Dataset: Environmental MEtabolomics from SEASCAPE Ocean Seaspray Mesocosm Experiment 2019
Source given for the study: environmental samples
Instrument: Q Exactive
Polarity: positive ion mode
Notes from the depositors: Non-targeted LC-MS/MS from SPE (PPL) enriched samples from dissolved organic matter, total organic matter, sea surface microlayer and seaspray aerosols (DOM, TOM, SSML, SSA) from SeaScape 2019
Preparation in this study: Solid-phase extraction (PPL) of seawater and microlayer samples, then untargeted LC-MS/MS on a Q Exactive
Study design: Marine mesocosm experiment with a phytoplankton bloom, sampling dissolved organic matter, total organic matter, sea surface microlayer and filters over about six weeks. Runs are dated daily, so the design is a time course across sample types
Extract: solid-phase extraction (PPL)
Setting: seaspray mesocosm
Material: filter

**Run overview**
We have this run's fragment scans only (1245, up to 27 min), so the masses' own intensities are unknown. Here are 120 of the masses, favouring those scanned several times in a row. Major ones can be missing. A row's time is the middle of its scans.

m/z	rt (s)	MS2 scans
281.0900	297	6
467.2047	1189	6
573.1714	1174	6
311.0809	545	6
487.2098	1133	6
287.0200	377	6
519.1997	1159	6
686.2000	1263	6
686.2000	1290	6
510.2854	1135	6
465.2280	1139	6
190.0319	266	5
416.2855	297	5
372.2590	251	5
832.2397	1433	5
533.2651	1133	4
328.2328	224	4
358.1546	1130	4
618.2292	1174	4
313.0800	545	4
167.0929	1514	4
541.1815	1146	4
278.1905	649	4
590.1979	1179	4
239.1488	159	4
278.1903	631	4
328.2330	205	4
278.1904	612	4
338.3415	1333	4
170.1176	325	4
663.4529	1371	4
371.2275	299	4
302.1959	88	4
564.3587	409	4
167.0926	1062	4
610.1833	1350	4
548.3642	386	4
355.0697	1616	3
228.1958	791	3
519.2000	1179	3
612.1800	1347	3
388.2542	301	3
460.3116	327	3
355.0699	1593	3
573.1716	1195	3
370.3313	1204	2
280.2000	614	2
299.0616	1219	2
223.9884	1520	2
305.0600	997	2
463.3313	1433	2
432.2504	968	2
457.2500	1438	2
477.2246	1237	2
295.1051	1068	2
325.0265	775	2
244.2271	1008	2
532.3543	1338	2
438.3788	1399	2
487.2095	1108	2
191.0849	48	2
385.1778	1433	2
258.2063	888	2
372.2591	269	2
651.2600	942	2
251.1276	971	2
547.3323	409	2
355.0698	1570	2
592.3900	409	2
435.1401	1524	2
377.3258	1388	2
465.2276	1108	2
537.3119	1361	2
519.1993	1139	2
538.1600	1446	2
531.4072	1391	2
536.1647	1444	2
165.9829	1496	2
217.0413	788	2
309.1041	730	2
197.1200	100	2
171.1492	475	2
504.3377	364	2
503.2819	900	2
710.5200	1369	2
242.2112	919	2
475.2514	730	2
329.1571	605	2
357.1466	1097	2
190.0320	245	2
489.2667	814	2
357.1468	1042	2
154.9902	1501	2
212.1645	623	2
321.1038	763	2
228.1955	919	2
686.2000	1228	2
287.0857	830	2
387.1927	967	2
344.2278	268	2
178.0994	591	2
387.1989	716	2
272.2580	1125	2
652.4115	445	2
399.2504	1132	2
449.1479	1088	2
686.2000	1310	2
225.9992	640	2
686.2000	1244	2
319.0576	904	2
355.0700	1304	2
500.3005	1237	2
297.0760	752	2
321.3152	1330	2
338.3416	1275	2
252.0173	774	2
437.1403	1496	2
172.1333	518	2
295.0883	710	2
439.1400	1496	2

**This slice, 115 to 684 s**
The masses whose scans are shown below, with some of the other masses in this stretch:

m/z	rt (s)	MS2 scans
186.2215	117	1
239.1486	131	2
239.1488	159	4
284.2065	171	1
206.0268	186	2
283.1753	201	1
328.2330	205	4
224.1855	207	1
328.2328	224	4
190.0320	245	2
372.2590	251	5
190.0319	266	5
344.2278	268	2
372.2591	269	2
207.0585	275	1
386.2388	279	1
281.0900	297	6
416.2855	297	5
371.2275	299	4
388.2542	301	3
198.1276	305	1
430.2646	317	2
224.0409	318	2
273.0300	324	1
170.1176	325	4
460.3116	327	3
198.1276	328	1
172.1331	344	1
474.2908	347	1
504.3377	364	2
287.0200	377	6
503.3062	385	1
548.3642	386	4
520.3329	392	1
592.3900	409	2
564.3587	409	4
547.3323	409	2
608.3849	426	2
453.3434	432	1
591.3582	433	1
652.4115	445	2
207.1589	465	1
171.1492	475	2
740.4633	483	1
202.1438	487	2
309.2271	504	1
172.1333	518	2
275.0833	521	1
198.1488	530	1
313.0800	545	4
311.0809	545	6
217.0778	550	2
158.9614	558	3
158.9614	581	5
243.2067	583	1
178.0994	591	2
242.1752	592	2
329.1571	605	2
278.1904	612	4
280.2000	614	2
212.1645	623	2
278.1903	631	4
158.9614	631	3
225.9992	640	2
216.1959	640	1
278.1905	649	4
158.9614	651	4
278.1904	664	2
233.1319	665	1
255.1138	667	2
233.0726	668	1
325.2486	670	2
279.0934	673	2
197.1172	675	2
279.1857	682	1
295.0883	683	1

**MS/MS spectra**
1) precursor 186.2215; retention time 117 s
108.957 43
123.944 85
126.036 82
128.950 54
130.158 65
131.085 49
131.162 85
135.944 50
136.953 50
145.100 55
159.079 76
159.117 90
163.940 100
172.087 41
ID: Ion formula probably C12H28N+. Some main peaks are unassigned, so the spectrum may be mixed.

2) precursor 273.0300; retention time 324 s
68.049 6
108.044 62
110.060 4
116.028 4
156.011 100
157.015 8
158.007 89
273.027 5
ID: Small ions: 108.044 C6H6NO+, 68.049 C4H6N+.

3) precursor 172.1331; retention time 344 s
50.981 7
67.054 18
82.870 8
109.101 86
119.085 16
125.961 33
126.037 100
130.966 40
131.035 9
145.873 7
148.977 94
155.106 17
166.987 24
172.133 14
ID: Ion C9H18NO2+, likely [M+NH4]+ of C9H14O2; structure open.

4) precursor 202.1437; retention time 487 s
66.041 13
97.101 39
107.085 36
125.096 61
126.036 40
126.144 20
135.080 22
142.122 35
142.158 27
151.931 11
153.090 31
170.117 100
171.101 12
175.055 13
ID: The ion is C10H20NO3+. (p = 1.00).
Annotated peaks: m/z 171.101 C9H15O3+ loss of CH5N | m/z 170.117 C9H16NO2+ loss of CH4O | m/z 153.090 C9H13O2+ | m/z 142.122 C8H16NO+ loss of C2H4O2 | m/z 135.080 C9H11O+ | m/z 125.096 C8H13O+ loss of C2H7NO2 | m/z 107.085 C8H11+ | m/z 97.101 C7H13+
Chance of each structure for C10H19NO3 [M+H]+: methyl 9-amino-9-oxononanoate, COC(=O)CCCCCCCC(N)=O 0.43 | something else 0.57

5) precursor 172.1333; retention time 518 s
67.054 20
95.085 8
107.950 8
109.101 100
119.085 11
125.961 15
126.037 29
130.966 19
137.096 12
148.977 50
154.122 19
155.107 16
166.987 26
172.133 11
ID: Ion C9H18NO2+, likely [M+NH4]+ of C9H14O2; structure open. A better scan would help confirm this. (p = 0.78).
Annotated peaks: m/z 172.133 C9H18NO2+ precursor | m/z 155.107 C9H15O2+ loss of NH3 | m/z 154.122 C9H16NO+ loss of H2O | m/z 137.096 C9H13O+ loss of H2O + NH3 | m/z 119.085 C9H11+ loss of 2 H2O + NH3 | m/z 109.101 C8H13+ loss of CH5NO2 | m/z 95.085 C7H11+ loss of C2H7NO2 | m/z 67.054 C5H7+

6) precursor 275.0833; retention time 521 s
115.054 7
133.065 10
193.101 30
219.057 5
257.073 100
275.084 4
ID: Neutral losses: H2O to 257.073. Tentative formulas, best first: C16H16ClO2+ 0.86; C15H16O3P+ 0.12. The first would be C16H15ClO2 as [M+H]+. Under C16H16ClO2+: fragments: 257.073 C16H14ClO+, 219.057 C13H12ClO+, 193.101 C15H13+, 133.065 C9H9O+, 115.054 C9H7+.

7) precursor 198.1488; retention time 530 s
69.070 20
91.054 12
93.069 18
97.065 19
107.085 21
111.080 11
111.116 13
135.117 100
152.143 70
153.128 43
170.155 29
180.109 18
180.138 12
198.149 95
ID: The ion is C11H20NO2+. (p = 1.00).
Annotated peaks: m/z 198.149 C11H20NO2+ precursor | m/z 180.138 C11H18NO+ loss of H2O | m/z 153.128 C10H17O+ loss of CH3NO | m/z 152.143 C10H18N+ loss of CH2O2 | m/z 135.117 C10H15+ loss of CH5NO2 | m/z 111.116 C8H15+ loss of C3H5NO2 | m/z 111.080 C7H11O+ loss of C4H9NO | m/z 107.085 C8H11+ loss of C3H9NO2 | m/z 97.065 C6H9O+ | m/z 93.069 C7H9+ | m/z 91.054 C7H7+ | m/z 69.070 C5H9+

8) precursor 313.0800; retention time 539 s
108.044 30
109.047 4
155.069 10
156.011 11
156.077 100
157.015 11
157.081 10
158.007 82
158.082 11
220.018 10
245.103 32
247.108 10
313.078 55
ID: Small ions: 156.077 C6H10N3O2+, 108.044 C6H6NO+.

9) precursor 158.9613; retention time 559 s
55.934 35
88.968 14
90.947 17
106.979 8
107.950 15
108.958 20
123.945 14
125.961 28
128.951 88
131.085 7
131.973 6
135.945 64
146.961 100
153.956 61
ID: Reads as salt cluster ion. (p = 0.80)

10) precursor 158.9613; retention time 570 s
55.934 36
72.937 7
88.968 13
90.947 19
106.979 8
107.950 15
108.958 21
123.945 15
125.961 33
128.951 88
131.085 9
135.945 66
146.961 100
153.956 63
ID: Reads as salt cluster ion. (p = 0.80)

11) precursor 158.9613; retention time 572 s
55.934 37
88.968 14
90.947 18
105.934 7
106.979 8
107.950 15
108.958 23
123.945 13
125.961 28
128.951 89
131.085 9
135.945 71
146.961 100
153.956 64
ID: Reads as salt cluster ion. (p = 0.80)

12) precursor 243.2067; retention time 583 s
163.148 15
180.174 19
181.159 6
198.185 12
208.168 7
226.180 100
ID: Ion C13H27N2O2+, likely [M+H]+ of C13H26N2O2; structure open. (p = 0.89). Class: Fatty Acyls.
Annotated peaks: m/z 226.180 C13H24NO2+ loss of NH3 | m/z 208.168 C13H22NO+ loss of H2O + NH3 | m/z 198.185 C12H24NO+ loss of CH3NO | m/z 181.159 C12H21O+ loss of CH6N2O | m/z 180.174 C12H22N+ loss of CH5NO2 | m/z 163.148 C12H19+
Chance of each structure for C13H26N2O2 [M+H]+: tridecanediamide, NC(=O)CCCCCCCCCCCC(N)=O 0.39 | something else 0.61

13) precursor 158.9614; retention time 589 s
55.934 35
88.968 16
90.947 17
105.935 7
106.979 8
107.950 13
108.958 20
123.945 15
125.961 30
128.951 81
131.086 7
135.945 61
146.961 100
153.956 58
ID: Reads as salt cluster ion. (p = 0.80)

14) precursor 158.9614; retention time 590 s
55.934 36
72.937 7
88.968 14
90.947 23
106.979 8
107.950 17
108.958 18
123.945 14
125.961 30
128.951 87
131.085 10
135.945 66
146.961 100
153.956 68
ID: Reads as salt cluster ion. (p = 0.80)

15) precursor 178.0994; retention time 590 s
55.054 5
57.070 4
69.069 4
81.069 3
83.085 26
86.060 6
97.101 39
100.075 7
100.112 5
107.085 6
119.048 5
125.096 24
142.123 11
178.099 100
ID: [M+H]+ of C8H16ClNO; best candidate, uncertain: 8-chlorooctanamide, NC(=O)CCCCCCCCl. (p = 0.62).
Annotated peaks: m/z 178.099 C8H17ClNO+ precursor | m/z 142.123 C8H16NO+ loss of HCl | m/z 100.112 C6H14N+ loss of C2H3ClO | m/z 100.075 C5H10NO+ loss of C3H7Cl | m/z 97.101 C7H13+ loss of CH4ClNO | m/z 86.060 C4H8NO+ loss of C4H9Cl | m/z 83.085 C6H11+ loss of C2H6ClNO | m/z 81.069 C6H9+ | m/z 69.069 C5H9+ | m/z 57.070 C4H9+ | m/z 55.054 C4H7+
Chance of each structure for C8H16ClNO [M+H]+: 8-chlorooctanamide, NC(=O)CCCCCCCCl 0.62 | something else 0.38

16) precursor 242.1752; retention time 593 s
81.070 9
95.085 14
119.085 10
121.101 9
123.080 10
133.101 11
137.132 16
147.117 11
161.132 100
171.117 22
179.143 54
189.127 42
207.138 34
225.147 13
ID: The ion is C13H24NO3+. (p = 0.99).
Annotated peaks: m/z 207.138 C13H19O2+ loss of H2O + NH3 | m/z 189.127 C13H17O+ loss of 2 H2O + NH3 | m/z 179.143 C12H19O+ loss of CH5NO2 | m/z 171.117 C13H15+ | m/z 161.132 C12H17+ | m/z 147.117 C11H15+ | m/z 137.132 C10H17+ | m/z 133.101 C10H13+ | m/z 123.080 C8H11O+ | m/z 121.101 C9H13+ | m/z 119.085 C9H11+ | m/z 95.085 C7H11+ | m/z 81.070 C6H9+

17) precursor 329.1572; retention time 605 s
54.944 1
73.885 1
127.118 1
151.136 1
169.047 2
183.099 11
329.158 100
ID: Ion formula probably C14H26NaO7+. (p = 0.79).
Annotated peaks: m/z 329.158 C14H26NaO7+ precursor | m/z 183.099 C8H16NaO3+ | m/z 169.047 C6H10NaO4+

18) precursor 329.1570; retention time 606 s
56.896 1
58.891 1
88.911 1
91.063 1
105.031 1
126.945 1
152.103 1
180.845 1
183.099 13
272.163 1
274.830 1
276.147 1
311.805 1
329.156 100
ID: Ion formula probably C14H26NaO7+. A better scan would help confirm this. (p = 0.77).
Annotated peaks: m/z 329.156 C14H26NaO7+ precursor | m/z 183.099 C8H16NaO3+ | m/z 105.031 C5H6NaO+

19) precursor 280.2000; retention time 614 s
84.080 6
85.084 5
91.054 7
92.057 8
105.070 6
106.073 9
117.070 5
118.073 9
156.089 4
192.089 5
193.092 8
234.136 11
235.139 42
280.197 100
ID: Small ions: 117.070 C9H9+, 105.070 C8H9+, 91.054 C7H7+, 84.080 C5H10N+. Possible markers: 91.054 (benzyl or tropylium).

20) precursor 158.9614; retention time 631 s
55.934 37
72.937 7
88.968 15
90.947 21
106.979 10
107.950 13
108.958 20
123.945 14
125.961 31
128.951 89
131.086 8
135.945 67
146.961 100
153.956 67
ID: Reads as salt cluster ion. (p = 0.80)

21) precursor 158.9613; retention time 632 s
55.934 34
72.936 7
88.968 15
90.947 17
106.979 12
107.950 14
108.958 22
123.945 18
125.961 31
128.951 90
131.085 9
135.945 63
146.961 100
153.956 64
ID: Reads as salt cluster ion. (p = 0.80)

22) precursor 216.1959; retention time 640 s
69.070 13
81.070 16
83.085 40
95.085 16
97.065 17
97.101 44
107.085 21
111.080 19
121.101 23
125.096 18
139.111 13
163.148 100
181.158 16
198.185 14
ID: The ion is C12H26NO2+. (p = 1.00).
Annotated peaks: m/z 198.185 C12H24NO+ loss of H2O | m/z 181.158 C12H21O+ loss of H2O + NH3 | m/z 163.148 C12H19+ loss of 2 H2O + NH3 | m/z 139.111 C9H15O+ | m/z 121.101 C9H13+ | m/z 111.080 C7H11O+ | m/z 107.085 C8H11+ | m/z 97.101 C7H13+ | m/z 97.065 C6H9O+ | m/z 95.085 C7H11+ | m/z 83.085 C6H11+ | m/z 81.070 C6H9+ | m/z 69.070 C5H9+

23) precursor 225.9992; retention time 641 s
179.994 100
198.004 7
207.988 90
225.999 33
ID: Likely 2-(1,3-benzothiazol-2-ylsulfanyl)acetic acid, O=C(O)CSc1nc2ccccc2s1 (C9H7NO2S2, [M+H]+). (p = 0.79). Class: Benzothiazoles.
Annotated peaks: m/z 225.999 C9H8NO2S2+ precursor | m/z 207.988 C9H6NOS2+ loss of H2O | m/z 198.004 C8H8NOS2+ loss of CO | m/z 179.994 C8H6NS2+ loss of CH2O2
Chance of each structure for C9H7NO2S2 [M+H]+: 2-(1,3-benzothiazol-2-ylsulfanyl)acetic acid, O=C(O)CSc1nc2ccccc2s1 0.79 | something else 0.21

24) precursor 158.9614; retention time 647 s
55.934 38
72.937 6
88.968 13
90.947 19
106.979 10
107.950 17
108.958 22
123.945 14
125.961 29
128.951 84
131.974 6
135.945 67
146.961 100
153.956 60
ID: Reads as salt cluster ion. (p = 0.80)

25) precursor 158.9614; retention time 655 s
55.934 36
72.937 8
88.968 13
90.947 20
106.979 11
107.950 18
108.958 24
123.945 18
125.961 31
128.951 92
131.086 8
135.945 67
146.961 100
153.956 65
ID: Reads as salt cluster ion. (p = 0.80)

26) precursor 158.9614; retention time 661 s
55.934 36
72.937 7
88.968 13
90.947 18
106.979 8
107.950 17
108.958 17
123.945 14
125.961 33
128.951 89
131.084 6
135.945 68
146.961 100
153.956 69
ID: Reads as salt cluster ion. (p = 0.80)

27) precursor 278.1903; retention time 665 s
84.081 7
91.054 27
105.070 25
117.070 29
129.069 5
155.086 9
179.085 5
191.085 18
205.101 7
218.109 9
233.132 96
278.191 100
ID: [M+H]+ of Amitriptyline (C20H23N); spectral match. CN(C)CCC=C1c2ccccc2CCc2ccccc21. Belongs to Dibenzocycloheptenes.
Annotated peaks: m/z 278.191 C20H24N+ precursor | m/z 233.132 C18H17+ loss of C2H7N | m/z 205.101 C16H13+ (*C=C1c2ccccc2CCc2ccccc21) | m/z 191.085 C15H11+ loss of C5H13N | m/z 179.085 C14H11+ loss of C6H13N | m/z 155.086 C12H11+ | m/z 129.069 C10H9+ | m/z 117.070 C9H9+ | m/z 105.070 C8H9+ | m/z 91.054 C7H7+ benzyl/tropylium | m/z 84.081 C5H10N+

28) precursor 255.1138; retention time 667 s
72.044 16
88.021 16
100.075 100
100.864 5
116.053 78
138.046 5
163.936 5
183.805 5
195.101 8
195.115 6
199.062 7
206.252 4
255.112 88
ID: [M+Na]+ of C10H20N2O2S; best candidate, uncertain: diethylcarbamothioyl N,N-diethylcarbamate, CCN(CC)C(=O)OC(=S)N(CC)CC. (p = 0.56).
Annotated peaks: m/z 255.112 C10H20N2NaO2S+ precursor | m/z 195.115 C7H19N2O2S+ loss of C3HNa | m/z 116.053 C5H10NS+ | m/z 100.075 C5H10NO+ | m/z 88.021 C3H6NS+ | m/z 72.044 C3H6NO+

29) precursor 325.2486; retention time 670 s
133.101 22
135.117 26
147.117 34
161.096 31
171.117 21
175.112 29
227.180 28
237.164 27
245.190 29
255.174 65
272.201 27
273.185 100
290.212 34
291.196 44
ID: Ion formula probably C18H33N2O3+. This spectrum alone may not be enough to confirm it. (p = 0.51).
Annotated peaks: m/z 290.212 C18H28NO2+ loss of H2O + NH3 | m/z 272.201 C18H26NO+ loss of 2 H2O + NH3 | m/z 245.190 C17H25O+ | m/z 227.180 C17H23+ | m/z 175.112 C12H15O+ | m/z 171.117 C13H15+ | m/z 161.096 C11H13O+ | m/z 147.117 C11H15+ | m/z 135.117 C10H15+ | m/z 133.101 C10H13+

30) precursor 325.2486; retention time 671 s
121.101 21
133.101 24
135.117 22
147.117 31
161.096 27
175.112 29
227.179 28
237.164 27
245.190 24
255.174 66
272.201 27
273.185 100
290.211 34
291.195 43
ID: Neutral losses: H2O + NH3 to 290.211. Small ions: 147.117 C11H15+, 135.117 C10H15+, 133.101 C10H13+, 121.101 C9H13+. Tentative formulas, best first: C18H33N2O3+ 0.20.

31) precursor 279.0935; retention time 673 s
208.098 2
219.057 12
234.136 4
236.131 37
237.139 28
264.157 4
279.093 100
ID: Ion formula probably C18H16OP+.

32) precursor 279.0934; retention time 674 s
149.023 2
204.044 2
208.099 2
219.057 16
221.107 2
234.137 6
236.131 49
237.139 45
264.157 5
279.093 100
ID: Ion formula probably C18H16OP+. Some main peaks are unassigned, so the spectrum may be mixed.

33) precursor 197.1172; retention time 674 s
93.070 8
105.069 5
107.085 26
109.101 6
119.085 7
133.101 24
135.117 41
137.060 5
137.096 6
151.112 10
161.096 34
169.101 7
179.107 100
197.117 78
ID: Neutral formula C11H16O3 ([M+H]+); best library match Loliolide, SMILES CC1(C)CC(O)CC2(C)OC(=O)C=C12. Class: Organoheterocyclic compounds > Benzofurans.
Annotated peaks: m/z 197.117 C11H17O3+ precursor | m/z 179.107 C11H15O2+ loss of H2O | m/z 161.096 C11H13O+ loss of 2 H2O | m/z 151.112 C10H15O+ loss of CH2O2 | m/z 137.096 C9H13O+ loss of C2H4O2 | m/z 137.060 C8H9O2+ loss of C3H8O | m/z 135.117 C10H15+ loss of CH2O3 | m/z 133.101 C10H13+ loss of CH2O2 + H2O | m/z 119.085 C9H11+ loss of C2H6O3 | m/z 109.101 C8H13+ loss of C3H4O3 | m/z 107.085 C8H11+ loss of C3H6O3 | m/z 105.069 C8H9+ loss of C3H8O3 | m/z 93.070 C7H9+

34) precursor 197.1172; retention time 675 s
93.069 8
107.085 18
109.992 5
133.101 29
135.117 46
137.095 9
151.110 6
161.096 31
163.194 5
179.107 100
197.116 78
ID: [M+H]+, C11H16O3, CC1(C)CC(O)CC2(C)OC(=O)C=C12, Loliolide [level 2]. (Organoheterocyclic compounds / Benzofurans).
Annotated peaks: m/z 197.116 C11H17O3+ precursor | m/z 179.107 C11H15O2+ loss of H2O | m/z 161.096 C11H13O+ loss of 2 H2O | m/z 137.095 C9H13O+ loss of C2H4O2 | m/z 135.117 C10H15+ loss of CH2O3 | m/z 133.101 C10H13+ loss of CH2O2 + H2O | m/z 107.085 C8H11+ loss of C3H6O3 | m/z 93.069 C7H9+

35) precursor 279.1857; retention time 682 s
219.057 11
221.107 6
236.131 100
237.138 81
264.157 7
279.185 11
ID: Ion C19H23N2+, likely [M+H]+ of C19H22N2; structure open. (p = 0.90).
Annotated peaks: m/z 279.185 C19H23N2+ precursor | m/z 237.138 C16H17N2+ loss of C3H6 | m/z 236.131 C16H16N2+• | m/z 221.107 C15H13N2+ loss of C4H10
Chance of each structure for C19H22N2 [M+H]+: CCN(c1ccc(-c2cc3ccccc3[nH]2)cc1)C(C)C (in silico) 0.10 | something else 0.90

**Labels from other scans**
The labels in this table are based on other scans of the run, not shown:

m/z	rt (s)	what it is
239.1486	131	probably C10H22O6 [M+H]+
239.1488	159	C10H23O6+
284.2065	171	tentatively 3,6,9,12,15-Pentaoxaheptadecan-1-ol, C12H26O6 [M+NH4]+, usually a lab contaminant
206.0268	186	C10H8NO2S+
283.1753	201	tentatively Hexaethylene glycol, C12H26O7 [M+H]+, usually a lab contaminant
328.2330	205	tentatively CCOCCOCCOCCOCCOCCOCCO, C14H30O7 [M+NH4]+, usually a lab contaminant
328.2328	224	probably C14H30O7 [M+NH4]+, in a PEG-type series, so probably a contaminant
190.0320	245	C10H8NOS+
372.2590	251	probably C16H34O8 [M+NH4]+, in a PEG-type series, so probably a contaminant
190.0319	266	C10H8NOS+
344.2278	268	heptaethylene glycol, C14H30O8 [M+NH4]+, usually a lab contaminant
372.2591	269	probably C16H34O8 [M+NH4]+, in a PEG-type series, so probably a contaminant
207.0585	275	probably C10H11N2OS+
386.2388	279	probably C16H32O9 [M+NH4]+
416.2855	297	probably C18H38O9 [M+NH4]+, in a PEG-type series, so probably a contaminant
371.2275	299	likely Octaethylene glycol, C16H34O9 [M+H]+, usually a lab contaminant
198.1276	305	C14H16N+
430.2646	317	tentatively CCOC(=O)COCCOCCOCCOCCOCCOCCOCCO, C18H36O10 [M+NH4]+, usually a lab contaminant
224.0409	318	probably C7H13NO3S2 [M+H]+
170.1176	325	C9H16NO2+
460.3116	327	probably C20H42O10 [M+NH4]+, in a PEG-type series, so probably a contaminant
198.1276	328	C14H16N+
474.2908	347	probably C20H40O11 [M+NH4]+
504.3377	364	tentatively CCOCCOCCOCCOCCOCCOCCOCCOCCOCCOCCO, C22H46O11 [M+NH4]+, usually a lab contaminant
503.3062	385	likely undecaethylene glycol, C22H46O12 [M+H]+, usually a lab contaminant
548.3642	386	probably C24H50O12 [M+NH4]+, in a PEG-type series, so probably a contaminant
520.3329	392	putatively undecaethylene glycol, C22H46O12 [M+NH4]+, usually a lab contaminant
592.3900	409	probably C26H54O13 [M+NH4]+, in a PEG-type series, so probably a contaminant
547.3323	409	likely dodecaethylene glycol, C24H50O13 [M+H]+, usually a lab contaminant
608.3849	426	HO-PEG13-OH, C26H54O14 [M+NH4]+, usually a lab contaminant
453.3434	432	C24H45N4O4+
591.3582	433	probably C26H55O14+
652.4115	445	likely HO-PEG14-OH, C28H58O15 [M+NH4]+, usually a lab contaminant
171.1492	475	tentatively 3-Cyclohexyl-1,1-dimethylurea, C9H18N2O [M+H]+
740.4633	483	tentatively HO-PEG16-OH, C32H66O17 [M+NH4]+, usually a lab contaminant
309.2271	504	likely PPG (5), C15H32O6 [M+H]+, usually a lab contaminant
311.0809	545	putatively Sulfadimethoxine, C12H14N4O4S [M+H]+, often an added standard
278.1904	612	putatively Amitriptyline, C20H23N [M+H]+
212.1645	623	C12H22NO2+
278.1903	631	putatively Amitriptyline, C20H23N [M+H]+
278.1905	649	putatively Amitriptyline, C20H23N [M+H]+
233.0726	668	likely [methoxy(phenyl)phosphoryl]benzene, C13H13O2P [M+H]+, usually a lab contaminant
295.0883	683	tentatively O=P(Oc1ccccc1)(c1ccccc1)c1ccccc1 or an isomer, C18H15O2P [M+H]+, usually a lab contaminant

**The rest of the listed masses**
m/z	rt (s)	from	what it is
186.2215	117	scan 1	tentatively C12H28N+ (the spectrum may be mixed)
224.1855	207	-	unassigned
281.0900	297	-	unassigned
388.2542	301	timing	probably [M+NH4]+ of the molecule that gives 371.2275 (likely Octaethylene glycol), usually a lab contaminant
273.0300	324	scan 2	unassigned
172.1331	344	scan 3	probably C9H14O2 [M+NH4]+
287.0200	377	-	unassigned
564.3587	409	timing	probably [M+NH4]+ of the molecule that gives 547.3323 (likely dodecaethylene glycol), usually a lab contaminant
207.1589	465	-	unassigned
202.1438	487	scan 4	C10H20NO3+
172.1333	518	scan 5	probably C9H14O2 [M+NH4]+
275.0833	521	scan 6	unassigned
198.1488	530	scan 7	C11H20NO2+
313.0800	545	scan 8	unassigned
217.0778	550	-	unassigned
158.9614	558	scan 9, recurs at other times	probably a salt cluster ion (perhaps background, or a peak's tail)
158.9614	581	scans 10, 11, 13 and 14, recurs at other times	probably a salt cluster ion (perhaps background, or a peak's tail)
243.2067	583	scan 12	probably C13H26N2O2 [M+H]+
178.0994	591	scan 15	tentatively 8-chlorooctanamide, C8H16ClNO [M+H]+
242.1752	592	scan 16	C13H24NO3+
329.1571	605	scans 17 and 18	tentatively C14H26NaO7+
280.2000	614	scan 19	unassigned
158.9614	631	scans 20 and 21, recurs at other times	probably a salt cluster ion (perhaps background, or a peak's tail)
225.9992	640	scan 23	likely 2-(1,3-benzothiazol-2-ylsulfanyl)acetic acid, C9H7NO2S2 [M+H]+, usually a lab contaminant
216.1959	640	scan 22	C12H26NO2+
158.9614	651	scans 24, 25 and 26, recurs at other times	probably a salt cluster ion (perhaps background, or a peak's tail)
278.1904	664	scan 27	putatively Amitriptyline, C20H23N [M+H]+
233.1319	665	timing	probably [M+H]+ of the molecule that gives 255.1138 (tentatively diethylcarbamothioyl N,N-diethylcarbamate)
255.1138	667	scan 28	tentatively diethylcarbamothioyl N,N-diethylcarbamate, C10H20N2O2S [M+Na]+
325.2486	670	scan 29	tentatively C18H33N2O3+
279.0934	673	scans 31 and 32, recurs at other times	tentatively C18H16OP+ (perhaps background, or a peak's tail)
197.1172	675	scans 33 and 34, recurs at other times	putatively Loliolide, C11H16O3 [M+H]+ (perhaps background, or a peak's tail)
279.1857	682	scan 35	probably C19H22N2 [M+H]+

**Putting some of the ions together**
- At 299 s, 2 masses probably come from one molecule, likely Octaethylene glycol (C16H34O9), usually a lab contaminant: 371.2275 [M+H]+ and 388.2542 [M+NH4]+.
- At 409 s, 2 masses probably come from one molecule, likely dodecaethylene glycol (C24H50O13), usually a lab contaminant: 547.3323 [M+H]+ and 564.3587 [M+NH4]+.
- At 667 s, 2 masses probably come from one molecule, tentatively diethylcarbamothioyl N,N-diethylcarbamate (C10H20N2O2S): 255.1138 [M+Na]+ and 233.1319 [M+H]+.